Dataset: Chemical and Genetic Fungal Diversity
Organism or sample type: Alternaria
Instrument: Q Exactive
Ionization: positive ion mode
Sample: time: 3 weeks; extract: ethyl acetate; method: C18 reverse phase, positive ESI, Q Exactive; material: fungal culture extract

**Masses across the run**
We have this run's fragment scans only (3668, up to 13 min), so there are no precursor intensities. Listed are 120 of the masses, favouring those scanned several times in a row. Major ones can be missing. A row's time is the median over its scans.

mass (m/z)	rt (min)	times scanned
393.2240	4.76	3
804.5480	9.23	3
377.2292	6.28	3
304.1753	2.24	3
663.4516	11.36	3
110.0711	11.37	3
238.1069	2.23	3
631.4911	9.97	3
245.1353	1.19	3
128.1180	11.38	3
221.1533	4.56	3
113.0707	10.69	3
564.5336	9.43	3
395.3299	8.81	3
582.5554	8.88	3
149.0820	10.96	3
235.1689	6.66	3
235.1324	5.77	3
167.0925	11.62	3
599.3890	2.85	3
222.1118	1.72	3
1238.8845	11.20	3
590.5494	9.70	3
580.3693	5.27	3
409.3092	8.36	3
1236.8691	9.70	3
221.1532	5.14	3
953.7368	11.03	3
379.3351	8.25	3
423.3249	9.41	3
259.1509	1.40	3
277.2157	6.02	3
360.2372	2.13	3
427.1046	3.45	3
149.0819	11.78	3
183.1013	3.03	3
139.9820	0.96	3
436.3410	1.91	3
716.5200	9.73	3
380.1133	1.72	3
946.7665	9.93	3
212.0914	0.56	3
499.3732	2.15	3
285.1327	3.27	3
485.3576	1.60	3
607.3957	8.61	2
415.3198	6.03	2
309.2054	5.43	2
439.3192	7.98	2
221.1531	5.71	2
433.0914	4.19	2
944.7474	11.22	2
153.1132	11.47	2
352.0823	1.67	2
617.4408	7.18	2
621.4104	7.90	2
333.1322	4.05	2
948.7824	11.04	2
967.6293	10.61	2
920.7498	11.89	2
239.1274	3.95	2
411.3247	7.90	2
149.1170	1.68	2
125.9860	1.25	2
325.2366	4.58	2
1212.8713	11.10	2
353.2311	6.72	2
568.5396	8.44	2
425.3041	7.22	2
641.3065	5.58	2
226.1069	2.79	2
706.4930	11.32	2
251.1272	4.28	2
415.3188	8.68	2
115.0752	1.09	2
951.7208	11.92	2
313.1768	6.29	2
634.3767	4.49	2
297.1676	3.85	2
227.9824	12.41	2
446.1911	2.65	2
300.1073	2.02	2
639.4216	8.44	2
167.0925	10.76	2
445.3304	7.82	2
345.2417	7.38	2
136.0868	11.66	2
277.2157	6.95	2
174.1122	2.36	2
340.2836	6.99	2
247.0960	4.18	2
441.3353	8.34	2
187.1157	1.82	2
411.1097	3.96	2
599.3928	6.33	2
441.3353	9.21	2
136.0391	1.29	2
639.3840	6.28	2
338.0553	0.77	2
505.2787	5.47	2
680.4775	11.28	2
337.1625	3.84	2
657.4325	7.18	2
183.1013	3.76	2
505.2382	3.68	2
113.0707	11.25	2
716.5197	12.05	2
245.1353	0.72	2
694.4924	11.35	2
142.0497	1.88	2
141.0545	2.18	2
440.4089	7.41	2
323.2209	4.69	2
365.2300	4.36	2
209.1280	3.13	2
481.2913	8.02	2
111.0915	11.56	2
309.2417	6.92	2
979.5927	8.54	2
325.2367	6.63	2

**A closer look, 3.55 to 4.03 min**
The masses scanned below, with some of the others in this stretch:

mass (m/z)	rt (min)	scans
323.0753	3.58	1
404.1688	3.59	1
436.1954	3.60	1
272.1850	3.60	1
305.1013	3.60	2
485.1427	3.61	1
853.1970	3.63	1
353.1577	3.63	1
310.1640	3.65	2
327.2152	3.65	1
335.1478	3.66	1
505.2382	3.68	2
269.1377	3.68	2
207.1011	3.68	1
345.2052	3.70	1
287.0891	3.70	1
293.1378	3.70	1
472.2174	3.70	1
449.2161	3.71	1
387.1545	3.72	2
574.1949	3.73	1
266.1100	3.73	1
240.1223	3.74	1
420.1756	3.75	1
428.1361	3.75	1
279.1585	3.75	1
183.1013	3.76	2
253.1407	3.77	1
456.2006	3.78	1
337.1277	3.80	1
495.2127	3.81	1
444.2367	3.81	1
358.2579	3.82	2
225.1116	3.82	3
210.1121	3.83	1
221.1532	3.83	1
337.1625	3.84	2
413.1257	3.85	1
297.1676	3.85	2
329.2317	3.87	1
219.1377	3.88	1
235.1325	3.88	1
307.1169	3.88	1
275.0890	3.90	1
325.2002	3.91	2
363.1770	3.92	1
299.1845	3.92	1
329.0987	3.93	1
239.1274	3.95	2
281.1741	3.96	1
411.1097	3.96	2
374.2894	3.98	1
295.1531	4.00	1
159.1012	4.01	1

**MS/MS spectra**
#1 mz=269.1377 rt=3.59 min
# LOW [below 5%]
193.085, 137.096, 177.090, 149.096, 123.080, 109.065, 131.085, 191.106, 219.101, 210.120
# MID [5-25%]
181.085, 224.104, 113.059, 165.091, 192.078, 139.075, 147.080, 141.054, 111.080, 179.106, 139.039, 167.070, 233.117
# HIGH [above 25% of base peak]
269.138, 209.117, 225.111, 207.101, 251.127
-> The ion is C14H21O5+.
Peak formulas, by exact mass:
- m/z 269.138 precursor
- m/z 251.127 C14H19O4+ (H2O lost)
- m/z 233.117 C14H17O3+ (2 H2O lost)
- m/z 225.111 C12H17O4+ (C2H4O lost)
- m/z 224.104 C12H16O4+•
- m/z 219.101 C13H15O3+
- m/z 209.117 C12H17O3+ (C2H4O2 lost)
- m/z 207.101 C12H15O3+ (C2H6O2 lost)
- m/z 193.085 C11H13O3+ (C3H8O2 lost)
- m/z 192.078 C11H12O3+•
- m/z 191.106 C12H15O2+ (C2H6O3 lost)
- m/z 181.085 C10H13O3+ (C4H8O2 lost)
- m/z 179.106 C11H15O2+ (C3H6O3 lost)
- m/z 177.090 C11H13O2+ (C3H8O3 lost)
- m/z 167.070 C9H11O3+ (C5H10O2 lost)
- m/z 165.091 C10H13O2+ (C4H8O3 lost)
- m/z 149.096 C10H13O+ (C4H8O4 lost)
- m/z 147.080 C10H11O+ (C4H10O4 lost)
- m/z 141.054 C7H9O3+ (C7H12O2 lost)
- m/z 139.075 C8H11O2+ (C6H10O3 lost)
- m/z 139.039 C7H7O3+ (C7H14O2 lost)
- m/z 137.096 C9H13O+ (C5H8O4 lost)
- m/z 131.085 C10H11+ (C4H10O5 lost)
- m/z 123.080 C8H11O+ (C6H10O4 lost)
- m/z 113.059 C6H9O2+ (C8H12O3 lost)
- m/z 111.080 C7H11O+ (C7H10O4 lost)
- m/z 109.065 C7H9O+ (C7H12O4 lost)

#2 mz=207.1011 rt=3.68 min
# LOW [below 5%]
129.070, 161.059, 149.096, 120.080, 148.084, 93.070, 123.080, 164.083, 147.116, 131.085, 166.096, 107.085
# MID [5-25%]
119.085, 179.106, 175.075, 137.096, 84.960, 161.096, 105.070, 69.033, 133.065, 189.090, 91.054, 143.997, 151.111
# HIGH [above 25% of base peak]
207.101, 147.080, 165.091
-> The ion is C12H15O3+.
Peak formulas, by exact mass:
- m/z 207.101 precursor
- m/z 189.090 C12H13O2+ (H2O lost)
- m/z 179.106 C11H15O2+ (CO lost)
- m/z 175.075 C11H11O2+ (CH4O lost)
- m/z 165.091 C10H13O2+ (C2H2O lost)
- m/z 161.096 C11H13O+ (CH2O2 lost)
- m/z 161.059 C10H9O2+ (C2H6O lost)
- m/z 151.111 C10H15O+ (C2O2 lost)
- m/z 149.096 C10H13O+ (C2H2O2 lost)
- m/z 147.080 C10H11O+ (C2H4O2 lost)
- m/z 137.096 C9H13O+ (C3H2O2 lost)
- m/z 133.065 C9H9O+ (C3H6O2 lost)
- m/z 131.085 C10H11+ (C2H4O3 lost)
- m/z 129.070 C10H9+ (C2H6O3 lost)
- m/z 123.080 C8H11O+ (C4H4O2 lost)
- m/z 119.085 C9H11+ (C3H4O3 lost)
- m/z 107.085 C8H11+ (C4H4O3 lost)
- m/z 105.070 C8H9+ (C4H6O3 lost)
- m/z 93.070 C7H9+ (C5H6O3 lost)
- m/z 91.054 C7H7+ (C5H8O3 lost)
- m/z 69.033 C4H5O+ (C8H10O2 lost)

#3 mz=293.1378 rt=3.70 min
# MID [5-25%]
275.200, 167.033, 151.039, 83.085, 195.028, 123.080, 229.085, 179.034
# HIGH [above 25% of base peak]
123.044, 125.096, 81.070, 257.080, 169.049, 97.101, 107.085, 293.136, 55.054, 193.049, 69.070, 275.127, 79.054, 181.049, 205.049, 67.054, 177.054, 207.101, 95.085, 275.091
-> The ion is C16H21O5+.
Peak formulas, by exact mass:
- m/z 293.136 precursor
- m/z 275.127 C16H19O4+ (H2O lost)
- m/z 229.085 C14H13O3+
- m/z 207.101 C12H15O3+ (C4H6O2 lost)
- m/z 205.049 C11H9O4+ (C5H12O lost)
- m/z 195.028 C9H7O5+ (C7H14 lost)
- m/z 193.049 C10H9O4+ (C6H12O lost)
- m/z 181.049 C9H9O4+ (C7H12O lost)
- m/z 179.034 C9H7O4+ (C7H14O lost)
- m/z 177.054 C10H9O3+ (C6H12O2 lost)
- m/z 169.049 C8H9O4+ (C8H12O lost)
- m/z 167.033 C8H7O4+ (C8H14O lost)
- m/z 151.039 C8H7O3+ (C8H14O2 lost)
- m/z 125.096 C8H13O+ (C8H8O4 lost)
- m/z 123.080 C8H11O+ (C8H10O4 lost)
- m/z 123.044 C7H7O2+ (C9H14O3 lost)
- m/z 107.085 C8H11+ (C8H10O5 lost)
- m/z 97.101 C7H13+ (C9H8O5 lost)
- m/z 95.085 C7H11+ (C9H10O5 lost)
- m/z 83.085 C6H11+
- m/z 81.070 C6H9+
- m/z 79.054 C6H7+
- m/z 69.070 C5H9+
- m/z 67.054 C5H7+
- m/z 55.054 C4H7+

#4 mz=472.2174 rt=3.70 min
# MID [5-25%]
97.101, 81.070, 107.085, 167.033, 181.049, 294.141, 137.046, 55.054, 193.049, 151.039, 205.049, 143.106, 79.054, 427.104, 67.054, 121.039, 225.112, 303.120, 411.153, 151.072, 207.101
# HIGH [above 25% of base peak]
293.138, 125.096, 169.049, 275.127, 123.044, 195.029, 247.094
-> Likely formula C22H30O10 ([M+NH4]+, ion C22H34NO10+). Class: Organooxygen compounds.
Peak formulas, by exact mass:
- m/z 293.138 C16H21O5+ (C6H13NO5 lost)
- m/z 275.127 C16H19O4+ (C6H15NO6 lost)
- m/z 225.112 C12H17O4+
- m/z 207.101 C12H15O3+
- m/z 205.049 C11H9O4+
- m/z 195.029 C9H7O5+
- m/z 193.049 C10H9O4+
- m/z 181.049 C9H9O4+
- m/z 169.049 C8H9O4+
- m/z 167.033 C8H7O4+
- m/z 151.039 C8H7O3+
- m/z 143.106 C8H15O2+
- m/z 125.096 C8H13O+
- m/z 123.044 C7H7O2+
- m/z 107.085 C8H11+
- m/z 97.101 C7H13+
- m/z 81.070 C6H9+
- m/z 79.054 C6H7+
- m/z 67.054 C5H7+
- m/z 55.054 C4H7+

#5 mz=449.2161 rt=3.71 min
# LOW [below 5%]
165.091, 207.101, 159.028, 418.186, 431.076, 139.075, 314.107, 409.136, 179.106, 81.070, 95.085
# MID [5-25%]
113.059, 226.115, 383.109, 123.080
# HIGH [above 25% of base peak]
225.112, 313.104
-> The ion is C24H33O8+.
Peak formulas, by exact mass:
- m/z 225.112 C12H17O4+
- m/z 207.101 C12H15O3+
- m/z 165.091 C10H13O2+
- m/z 159.028 C6H7O5+
- m/z 123.080 C8H11O+
- m/z 113.059 C6H9O2+

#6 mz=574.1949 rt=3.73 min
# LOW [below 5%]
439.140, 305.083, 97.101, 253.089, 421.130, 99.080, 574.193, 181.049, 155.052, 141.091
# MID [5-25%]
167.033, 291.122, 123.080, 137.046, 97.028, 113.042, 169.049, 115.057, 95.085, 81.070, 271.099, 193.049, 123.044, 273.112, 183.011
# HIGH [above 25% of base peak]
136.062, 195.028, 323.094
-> Ranked ion formulas (unconfirmed): C26H32N5O8S+ 0.17. Small ions: 169.049 C8H9O4+, 137.046 C5H5N4O+, 136.062 C5H6N5+, 123.080 C8H11O+, 123.044 C7H7O2+, 97.028 C5H5O2+, 95.085 C7H11+, 81.070 C6H9+.

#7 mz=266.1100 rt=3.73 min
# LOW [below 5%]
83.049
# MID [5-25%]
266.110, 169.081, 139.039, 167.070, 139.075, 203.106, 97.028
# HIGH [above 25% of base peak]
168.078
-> Likely formula C14H16O5 ([M+H]+, ion C14H17O5+). What was isolated is the M+1 isotope of that ion.

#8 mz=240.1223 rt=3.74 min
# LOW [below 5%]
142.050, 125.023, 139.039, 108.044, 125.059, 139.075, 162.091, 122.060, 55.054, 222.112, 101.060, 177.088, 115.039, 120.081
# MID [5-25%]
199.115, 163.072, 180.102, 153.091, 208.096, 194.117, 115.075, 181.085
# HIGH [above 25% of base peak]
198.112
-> Likely formula C12H17NO4 ([M+H]+, ion C12H18NO4+).
Peak formulas, by exact mass:
- m/z 208.096 C11H14NO3+ (CH4O lost)
- m/z 198.112 C10H16NO3+ (C2H2O lost)
- m/z 194.117 C11H16NO2+ (CH2O2 lost)
- m/z 181.085 C10H13O3+ (C2H5NO lost)
- m/z 180.102 C10H14NO2+ (C2H4O2 lost)
- m/z 153.091 C9H13O2+ (C3H5NO2 lost)
- m/z 142.050 C6H8NO3+ (C6H10O lost)
- m/z 139.039 C7H7O3+ (C5H11NO lost)
- m/z 125.023 C6H5O3+ (C6H13NO lost)
- m/z 115.075 C6H11O2+ (C6H7NO2 lost)
- m/z 108.044 C6H6NO+ (C6H12O3 lost)

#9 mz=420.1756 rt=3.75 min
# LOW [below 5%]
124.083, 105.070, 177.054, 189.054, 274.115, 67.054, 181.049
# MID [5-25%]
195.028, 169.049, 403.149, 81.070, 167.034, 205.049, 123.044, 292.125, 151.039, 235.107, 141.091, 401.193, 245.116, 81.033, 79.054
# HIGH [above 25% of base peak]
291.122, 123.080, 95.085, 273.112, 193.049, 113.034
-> Likely formula C20H22N2O7 ([M+NH4]+, ion C20H26N3O7+).
Peak formulas, by exact mass:
- m/z 403.149 C20H23N2O7+ (NH3 lost)
- m/z 291.122 C16H19O5+ (C4H7N3O2 lost)
- m/z 273.112 C16H17O4+ (C4H9N3O3 lost)
- m/z 245.116 C15H17O3+ (C5H9N3O4 lost)
- m/z 235.107 C12H15N2O3+ (C8H11NO4 lost)
- m/z 205.049 C11H9O4+
- m/z 195.028 C9H7O5+
- m/z 193.049 C10H9O4+
- m/z 189.054 C11H9O3+
- m/z 177.054 C10H9O3+
- m/z 169.049 C8H9O4+
- m/z 167.034 C8H7O4+
- m/z 151.039 C8H7O3+
- m/z 141.091 C8H13O2+
- m/z 123.080 C8H11O+
- m/z 123.044 C7H7O2+
- m/z 113.034 C4H5N2O2+
- m/z 105.070 C8H9+
- m/z 95.085 C7H11+
- m/z 81.070 C6H9+
- m/z 81.033 C5H5O+
- m/z 79.054 C6H7+

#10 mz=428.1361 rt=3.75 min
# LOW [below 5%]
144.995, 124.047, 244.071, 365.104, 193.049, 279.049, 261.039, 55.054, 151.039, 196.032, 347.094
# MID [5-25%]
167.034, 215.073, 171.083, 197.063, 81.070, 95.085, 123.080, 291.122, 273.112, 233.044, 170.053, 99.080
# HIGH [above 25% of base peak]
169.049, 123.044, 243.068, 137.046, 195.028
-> Likely formula C19H22O8S ([M+NH4]+, ion C19H26NO8S+). Class: Macrolides and analogues.
Candidates for C19H22O8S [M+NH4]+, with the chance of each:
- Cyclothiocurvularin A, CC1CCCC2SCC(O)(C(=O)O)C2C(=O)c2c(O)cc(O)cc2CC(=O)O1, p=0.07
- CC1CCCC(SCC(=O)C(=O)O)CC(=O)c2c(O)cc(O)cc2CC(=O)O1 (in silico), p=0.03
- something else, p=0.90
Peak formulas, by exact mass:
- m/z 365.104 C18H21O6S+ (CH5NO2 lost)
- m/z 291.122 C16H19O5+ (C3H7NO3S lost)
- m/z 273.112 C16H17O4+ (C3H9NO4S lost)
- m/z 243.068 C11H15O4S+ (C8H11NO4 lost)
- m/z 233.044 C12H9O5+ (C7H17NO3S lost)
- m/z 215.073 C10H15O3S+
- m/z 197.063 C10H13O2S+
- m/z 195.028 C9H7O5+
- m/z 171.083 C9H15OS+
- m/z 169.049 C8H9O4+
- m/z 167.034 C8H7O4+
- m/z 144.995 C5H5O3S+
- m/z 123.080 C8H11O+
- m/z 123.044 C7H7O2+
- m/z 99.080 C6H11O+
- m/z 95.085 C7H11+
- m/z 81.070 C6H9+

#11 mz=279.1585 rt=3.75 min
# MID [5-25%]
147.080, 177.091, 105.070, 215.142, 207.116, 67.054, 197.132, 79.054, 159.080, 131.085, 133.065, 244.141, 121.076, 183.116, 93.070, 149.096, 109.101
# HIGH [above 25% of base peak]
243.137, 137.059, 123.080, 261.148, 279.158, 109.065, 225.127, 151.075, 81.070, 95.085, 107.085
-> The ion is C16H23O4+.
Peak formulas, by exact mass:
- m/z 279.158 precursor
- m/z 261.148 C16H21O3+ (H2O lost)
- m/z 243.137 C16H19O2+ (2 H2O lost)
- m/z 225.127 C16H17O+ (3 H2O lost)
- m/z 215.142 C15H19O+ (CH2O2 + H2O lost)
- m/z 207.116 C16H15+
- m/z 197.132 C15H17+
- m/z 183.116 C14H15+
- m/z 177.091 C11H13O2+ (C5H10O2 lost)
- m/z 159.080 C11H11O+ (C5H12O3 lost)
- m/z 151.075 C9H11O2+ (C7H12O2 lost)
- m/z 149.096 C10H13O+ (C6H10O3 lost)
- m/z 147.080 C10H11O+ (C6H12O3 lost)
- m/z 137.059 C8H9O2+ (C8H14O2 lost)
- m/z 133.065 C9H9O+ (C7H14O3 lost)
- m/z 131.085 C10H11+ (C6H12O4 lost)
- m/z 123.080 C8H11O+ (C8H12O3 lost)
- m/z 109.101 C8H13+ (C8H10O4 lost)
- m/z 109.065 C7H9O+ (C9H14O3 lost)
- m/z 107.085 C8H11+ (C8H12O4 lost)
- m/z 105.070 C8H9+ (C8H14O4 lost)
- m/z 95.085 C7H11+ (C9H12O4 lost)
- m/z 93.070 C7H9+ (C9H14O4 lost)
- m/z 81.070 C6H9+ (C10H14O4 lost)
- m/z 79.054 C6H7+
- m/z 67.054 C5H7+

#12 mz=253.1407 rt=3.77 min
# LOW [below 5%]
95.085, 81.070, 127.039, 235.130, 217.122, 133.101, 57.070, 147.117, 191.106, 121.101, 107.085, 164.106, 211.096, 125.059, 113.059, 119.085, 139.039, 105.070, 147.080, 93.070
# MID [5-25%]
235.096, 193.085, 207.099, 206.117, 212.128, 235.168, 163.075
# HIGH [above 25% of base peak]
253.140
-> Likely formula C12H22O4 ([M+Na]+, ion C12H22NaO4+). Another ion of the same compound would help confirm this.
Peak formulas, by exact mass:
- m/z 253.140 precursor
- m/z 235.130 C12H20NaO3+ (H2O lost)
- m/z 207.099 C10H16NaO3+ (C2H6O lost)
- m/z 147.117 C11H15+
- m/z 147.080 C10H11O+
- m/z 133.101 C10H13+
- m/z 127.039 C6H7O3+
- m/z 125.059 C7H9O2+
- m/z 119.085 C9H11+
- m/z 113.059 C6H9O2+ (C6H13NaO2 lost)
- m/z 107.085 C8H11+
- m/z 105.070 C8H9+
- m/z 95.085 C7H11+ (C5H11NaO4 lost)
- m/z 93.070 C7H9+
- m/z 81.070 C6H9+ (C6H13NaO4 lost)
- m/z 57.070 C4H9+ (C8H13NaO4 lost)

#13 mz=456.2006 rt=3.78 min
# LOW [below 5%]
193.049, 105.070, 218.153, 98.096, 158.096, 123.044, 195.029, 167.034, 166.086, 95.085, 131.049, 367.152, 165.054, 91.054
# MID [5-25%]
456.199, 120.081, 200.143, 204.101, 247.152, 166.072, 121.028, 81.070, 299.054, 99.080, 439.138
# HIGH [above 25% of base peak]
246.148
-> Likely formula C25H29NO7 ([M+H]+, ion C25H30NO7+).
Candidates for C25H29NO7 [M+H]+, with the chance of each:
- CC1CCCC(NC(Cc2ccccc2)C(=O)O)CC(=O)c2c(O)cc(O)cc2CC(=O)O1 (in silico), p=0.15
- something else, p=0.85
Peak formulas, by exact mass:
- m/z 456.199 precursor
- m/z 299.054 C16H11O6+ (C9H19NO lost)
- m/z 246.148 C15H20NO2+
- m/z 218.153 C14H20NO+
- m/z 204.101 C12H14NO2+
- m/z 200.143 C14H18N+
- m/z 193.049 C10H9O4+
- m/z 158.096 C11H12N+
- m/z 123.044 C7H7O2+
- m/z 121.028 C7H5O2+
- m/z 120.081 C8H10N+
- m/z 105.070 C8H9+
- m/z 99.080 C6H11O+
- m/z 98.096 C6H12N+
- m/z 81.070 C6H9+

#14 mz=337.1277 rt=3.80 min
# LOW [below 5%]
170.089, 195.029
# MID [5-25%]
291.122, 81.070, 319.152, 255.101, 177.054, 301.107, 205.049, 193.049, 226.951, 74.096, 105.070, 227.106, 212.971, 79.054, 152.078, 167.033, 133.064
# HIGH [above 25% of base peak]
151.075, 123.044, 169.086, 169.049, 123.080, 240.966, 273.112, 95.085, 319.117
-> Likely formula C17H20O7 ([M+H]+, ion C17H21O7+).
Peak formulas, by exact mass:
- m/z 319.117 C17H19O6+ (H2O lost)
- m/z 301.107 C17H17O5+ (2 H2O lost)
- m/z 291.122 C16H19O5+ (CH2O2 lost)
- m/z 273.112 C16H17O4+ (CH2O2 + H2O lost)
- m/z 255.101 C16H15O3+
- m/z 227.106 C15H15O2+ (C2H6O5 lost)
- m/z 205.049 C11H9O4+ (C6H12O3 lost)
- m/z 195.029 C9H7O5+ (C8H14O2 lost)
- m/z 193.049 C10H9O4+ (C7H12O3 lost)
- m/z 177.054 C10H9O3+ (C7H12O4 lost)
- m/z 169.086 C9H13O3+ (C8H8O4 lost)
- m/z 169.049 C8H9O4+ (C9H12O3 lost)
- m/z 167.033 C8H7O4+ (C9H14O3 lost)
- m/z 151.075 C9H11O2+ (C8H10O5 lost)
- m/z 133.064 C9H9O+
- m/z 123.080 C8H11O+
- m/z 123.044 C7H7O2+
- m/z 105.070 C8H9+
- m/z 95.085 C7H11+
- m/z 81.070 C6H9+
- m/z 79.054 C6H7+

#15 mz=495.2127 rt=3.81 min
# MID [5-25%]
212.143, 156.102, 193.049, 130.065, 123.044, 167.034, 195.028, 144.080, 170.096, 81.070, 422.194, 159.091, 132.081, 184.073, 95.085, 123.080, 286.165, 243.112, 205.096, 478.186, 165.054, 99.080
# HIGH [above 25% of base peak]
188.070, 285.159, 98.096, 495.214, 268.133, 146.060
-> Likely formula C27H30N2O7 ([M+H]+, ion C27H31N2O7+).
Peak formulas, by exact mass:
- m/z 495.214 precursor
- m/z 478.186 C27H28NO7+ (NH3 lost)
- m/z 422.194 C25H28NO5+ (C2H3NO2 lost)
- m/z 285.159 C17H21N2O2+
- m/z 268.133 C17H18NO2+
- m/z 243.112 C14H15N2O2+
- m/z 212.143 C15H18N+
- m/z 205.096 C11H13N2O2+
- m/z 195.028 C9H7O5+
- m/z 193.049 C10H9O4+
- m/z 188.070 C11H10NO2+
- m/z 170.096 C12H12N+
- m/z 167.034 C8H7O4+
- m/z 165.054 C9H9O3+
- m/z 159.091 C10H11N2+
- m/z 156.102 C8H14NO2+
- m/z 146.060 C9H8NO+
- m/z 144.080 C10H10N+
- m/z 132.081 C9H10N+
- m/z 130.065 C9H8N+
- m/z 123.080 C8H11O+
- m/z 123.044 C7H7O2+
- m/z 99.080 C6H11O+
- m/z 98.096 C6H12N+
- m/z 95.085 C7H11+
- m/z 81.070 C6H9+

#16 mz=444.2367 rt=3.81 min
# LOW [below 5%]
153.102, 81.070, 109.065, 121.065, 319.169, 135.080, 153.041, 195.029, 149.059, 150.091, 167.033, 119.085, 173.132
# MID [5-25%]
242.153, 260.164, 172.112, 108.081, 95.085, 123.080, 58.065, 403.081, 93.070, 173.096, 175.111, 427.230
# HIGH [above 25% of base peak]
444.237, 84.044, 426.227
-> Best ion formula, uncertain: C25H34NO6+.
Peak formulas, by exact mass:
- m/z 444.237 precursor
- m/z 426.227 C25H32NO5+ (H2O lost)
- m/z 319.169 C22H23O2+
- m/z 260.164 C16H22NO2+ (C9H12O4 lost)
- m/z 242.153 C16H20NO+
- m/z 195.029 C9H7O5+
- m/z 175.111 C12H15O+
- m/z 173.132 C13H17+
- m/z 173.096 C12H13O+
- m/z 172.112 C12H14N+
- m/z 167.033 C8H7O4+
- m/z 150.091 C9H12NO+
- m/z 149.059 C9H9O2+
- m/z 135.080 C9H11O+
- m/z 123.080 C8H11O+
- m/z 121.065 C8H9O+
- m/z 119.085 C9H11+
- m/z 109.065 C7H9O+
- m/z 108.081 C7H10N+
- m/z 95.085 C7H11+
- m/z 93.070 C7H9+
- m/z 84.044 C4H6NO+
- m/z 81.070 C6H9+
- m/z 58.065 C3H8N+

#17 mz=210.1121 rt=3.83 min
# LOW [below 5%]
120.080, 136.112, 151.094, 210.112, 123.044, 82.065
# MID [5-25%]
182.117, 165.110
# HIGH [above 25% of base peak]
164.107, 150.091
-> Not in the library, but it fragments like a known compound (O=C(O)C(Cc1ccc(O)cc1)NCCCO) offset by -30.0106 = -CH2O. So [M+H]+ of C11H15NO3. The scaffold is a hypothesis.
Peak formulas, by exact mass:
- m/z 210.112 precursor
- m/z 164.107 C10H14NO+ (CH2O2 lost)
- m/z 150.091 C9H12NO+ (C2H4O2 lost)
- m/z 123.044 C7H7O2+ (C4H9NO lost)
- m/z 120.080 C8H10N+ (C3H6O3 lost)

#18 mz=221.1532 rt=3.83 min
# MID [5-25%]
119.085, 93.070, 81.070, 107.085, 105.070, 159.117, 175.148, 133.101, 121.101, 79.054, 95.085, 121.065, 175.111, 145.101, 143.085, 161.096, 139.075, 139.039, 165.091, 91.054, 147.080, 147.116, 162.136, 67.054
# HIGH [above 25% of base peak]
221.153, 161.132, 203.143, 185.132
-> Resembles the [M+H-H2O]+ spectrum of Walleminone (C=C1CC(O)C(O)C(C)C(=O)CC2C1CC2(C)C, m/z 235.1693); the precursor differs by -CH2. Ion formula C14H21O2+. The scaffold is a hypothesis.
Peak formulas, by exact mass:
- m/z 221.153 precursor
- m/z 203.143 C14H19O+ (H2O lost)
- m/z 185.132 C14H17+ (2 H2O lost)
- m/z 175.148 C13H19+ (CH2O2 lost)
- m/z 175.111 C12H15O+ (C2H6O lost)
- m/z 165.091 C10H13O2+ (C4H8 lost)
- m/z 161.132 C12H17+ (C2H4O2 lost)
- m/z 161.096 C11H13O+ (C3H8O lost)
- m/z 159.117 C12H15+ (C2H6O2 lost)
- m/z 147.116 C11H15+ (C3H6O2 lost)
- m/z 147.080 C10H11O+ (C4H10O lost)
- m/z 145.101 C11H13+ (C3H8O2 lost)
- m/z 143.085 C11H11+
- m/z 133.101 C10H13+ (C4H8O2 lost)
- m/z 121.065 C8H9O+ (C6H12O lost)
- m/z 119.085 C9H11+ (C5H10O2 lost)
- m/z 107.085 C8H11+ (C6H10O2 lost)
- m/z 105.070 C8H9+ (C6H12O2 lost)
- m/z 95.085 C7H11+ (C7H10O2 lost)
- m/z 93.070 C7H9+ (C7H12O2 lost)
- m/z 91.054 C7H7+ (C7H14O2 lost)
- m/z 81.070 C6H9+ (C8H12O2 lost)
- m/z 79.054 C6H7+ (C8H14O2 lost)
- m/z 67.054 C5H7+ (C9H14O2 lost)

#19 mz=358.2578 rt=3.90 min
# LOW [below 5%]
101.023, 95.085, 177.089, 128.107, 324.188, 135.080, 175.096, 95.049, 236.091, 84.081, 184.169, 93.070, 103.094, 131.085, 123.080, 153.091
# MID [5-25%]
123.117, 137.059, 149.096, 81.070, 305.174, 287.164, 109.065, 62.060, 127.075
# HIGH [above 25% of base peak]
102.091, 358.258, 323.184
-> Best ion formula, uncertain: C19H36NO5+.
Peak formulas, by exact mass:
- m/z 358.258 precursor
- m/z 149.096 C10H13O+
- m/z 137.059 C8H9O2+
- m/z 127.075 C7H11O2+
- m/z 123.117 C9H15+
- m/z 109.065 C7H9O+
- m/z 102.091 C5H12NO+
- m/z 101.023 C4H5O3+
- m/z 95.085 C7H11+
- m/z 81.070 C6H9+
- m/z 62.060 C2H8NO+

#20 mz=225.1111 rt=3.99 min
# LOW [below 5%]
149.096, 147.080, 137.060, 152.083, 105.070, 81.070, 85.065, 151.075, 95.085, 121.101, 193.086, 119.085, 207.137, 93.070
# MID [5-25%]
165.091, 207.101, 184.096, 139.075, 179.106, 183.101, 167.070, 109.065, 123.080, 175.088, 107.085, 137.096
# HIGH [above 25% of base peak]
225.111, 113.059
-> The ion is C12H17O4+.
Peak formulas, by exact mass:
- m/z 225.111 precursor
- m/z 207.101 C12H15O3+ (H2O lost)
- m/z 193.086 C11H13O3+ (CH4O lost)
- m/z 183.101 C10H15O3+ (C2H2O lost)
- m/z 179.106 C11H15O2+ (CH2O2 lost)
- m/z 167.070 C9H11O3+ (C3H6O lost)
- m/z 165.091 C10H13O2+ (C2H4O2 lost)
- m/z 151.075 C9H11O2+ (C3H6O2 lost)
- m/z 149.096 C10H13O+ (C2H4O3 lost)
- m/z 147.080 C10H11O+ (C2H6O3 lost)
- m/z 139.075 C8H11O2+ (C4H6O2 lost)
- m/z 137.096 C9H13O+ (C3H4O3 lost)
- m/z 137.060 C8H9O2+ (C4H8O2 lost)
- m/z 123.080 C8H11O+ (C4H6O3 lost)
- m/z 119.085 C9H11+ (C3H6O4 lost)
- m/z 113.059 C6H9O2+ (C6H8O2 lost)
- m/z 109.065 C7H9O+ (C5H8O3 lost)
- m/z 107.085 C8H11+ (C4H6O4 lost)
- m/z 105.070 C8H9+ (C4H8O4 lost)
- m/z 95.085 C7H11+ (C5H6O4 lost)
- m/z 93.070 C7H9+ (C5H8O4 lost)
- m/z 85.065 C5H9O+ (C7H8O3 lost)
- m/z 81.070 C6H9+ (C6H8O4 lost)

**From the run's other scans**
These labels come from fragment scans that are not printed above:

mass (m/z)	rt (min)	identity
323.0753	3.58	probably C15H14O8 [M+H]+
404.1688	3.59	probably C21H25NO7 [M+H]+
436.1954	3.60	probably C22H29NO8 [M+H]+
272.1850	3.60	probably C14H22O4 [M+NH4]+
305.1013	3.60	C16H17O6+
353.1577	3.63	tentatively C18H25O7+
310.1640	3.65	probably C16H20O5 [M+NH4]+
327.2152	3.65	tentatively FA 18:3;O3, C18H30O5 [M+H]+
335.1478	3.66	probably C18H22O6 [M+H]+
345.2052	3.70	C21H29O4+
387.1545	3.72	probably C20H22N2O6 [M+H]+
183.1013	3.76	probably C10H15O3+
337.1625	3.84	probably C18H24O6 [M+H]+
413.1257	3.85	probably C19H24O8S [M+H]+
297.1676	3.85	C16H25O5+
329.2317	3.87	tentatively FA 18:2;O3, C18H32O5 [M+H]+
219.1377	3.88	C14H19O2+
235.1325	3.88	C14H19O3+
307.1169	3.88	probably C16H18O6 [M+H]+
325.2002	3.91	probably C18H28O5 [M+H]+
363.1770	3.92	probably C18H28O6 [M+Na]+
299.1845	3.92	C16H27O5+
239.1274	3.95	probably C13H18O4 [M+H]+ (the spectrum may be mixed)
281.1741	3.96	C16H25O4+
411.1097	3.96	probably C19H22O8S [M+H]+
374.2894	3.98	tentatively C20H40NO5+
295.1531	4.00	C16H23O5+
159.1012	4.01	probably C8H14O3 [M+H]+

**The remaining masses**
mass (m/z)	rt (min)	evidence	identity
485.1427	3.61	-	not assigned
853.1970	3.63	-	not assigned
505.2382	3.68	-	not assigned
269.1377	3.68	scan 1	C14H21O5+
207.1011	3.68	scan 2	C12H15O3+
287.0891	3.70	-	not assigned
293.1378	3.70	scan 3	C16H21O5+
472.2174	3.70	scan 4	probably C22H30O10 [M+NH4]+
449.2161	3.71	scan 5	C24H33O8+
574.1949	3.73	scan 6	not assigned
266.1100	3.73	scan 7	perhaps an isotope peak of C14H17O5+
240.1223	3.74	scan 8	probably C12H17NO4 [M+H]+
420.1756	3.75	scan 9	probably C20H22N2O7 [M+NH4]+
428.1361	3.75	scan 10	probably C19H22O8S [M+NH4]+
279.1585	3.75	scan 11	C16H23O4+
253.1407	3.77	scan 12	probably C12H22O4 [M+Na]+
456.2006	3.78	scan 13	probably C25H29NO7 [M+H]+
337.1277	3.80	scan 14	probably C17H20O7 [M+H]+
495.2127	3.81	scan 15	probably C27H30N2O7 [M+H]+
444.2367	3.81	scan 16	tentatively C25H34NO6+
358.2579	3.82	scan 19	tentatively C19H36NO5+
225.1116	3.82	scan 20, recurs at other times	C12H17O4+ (perhaps background, or a peak's tail)
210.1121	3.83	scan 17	probably C11H15NO3 [M+H]+
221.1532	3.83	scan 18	C14H21O2+
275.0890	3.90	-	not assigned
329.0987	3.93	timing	probably [M+Na]+ of the molecule that gives 307.1169 (C16H18O6)

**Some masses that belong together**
- At 3.88 min, 2 masses probably come from one molecule, C16H18O6: 307.1169 [M+H]+ and 329.0987 [M+Na]+.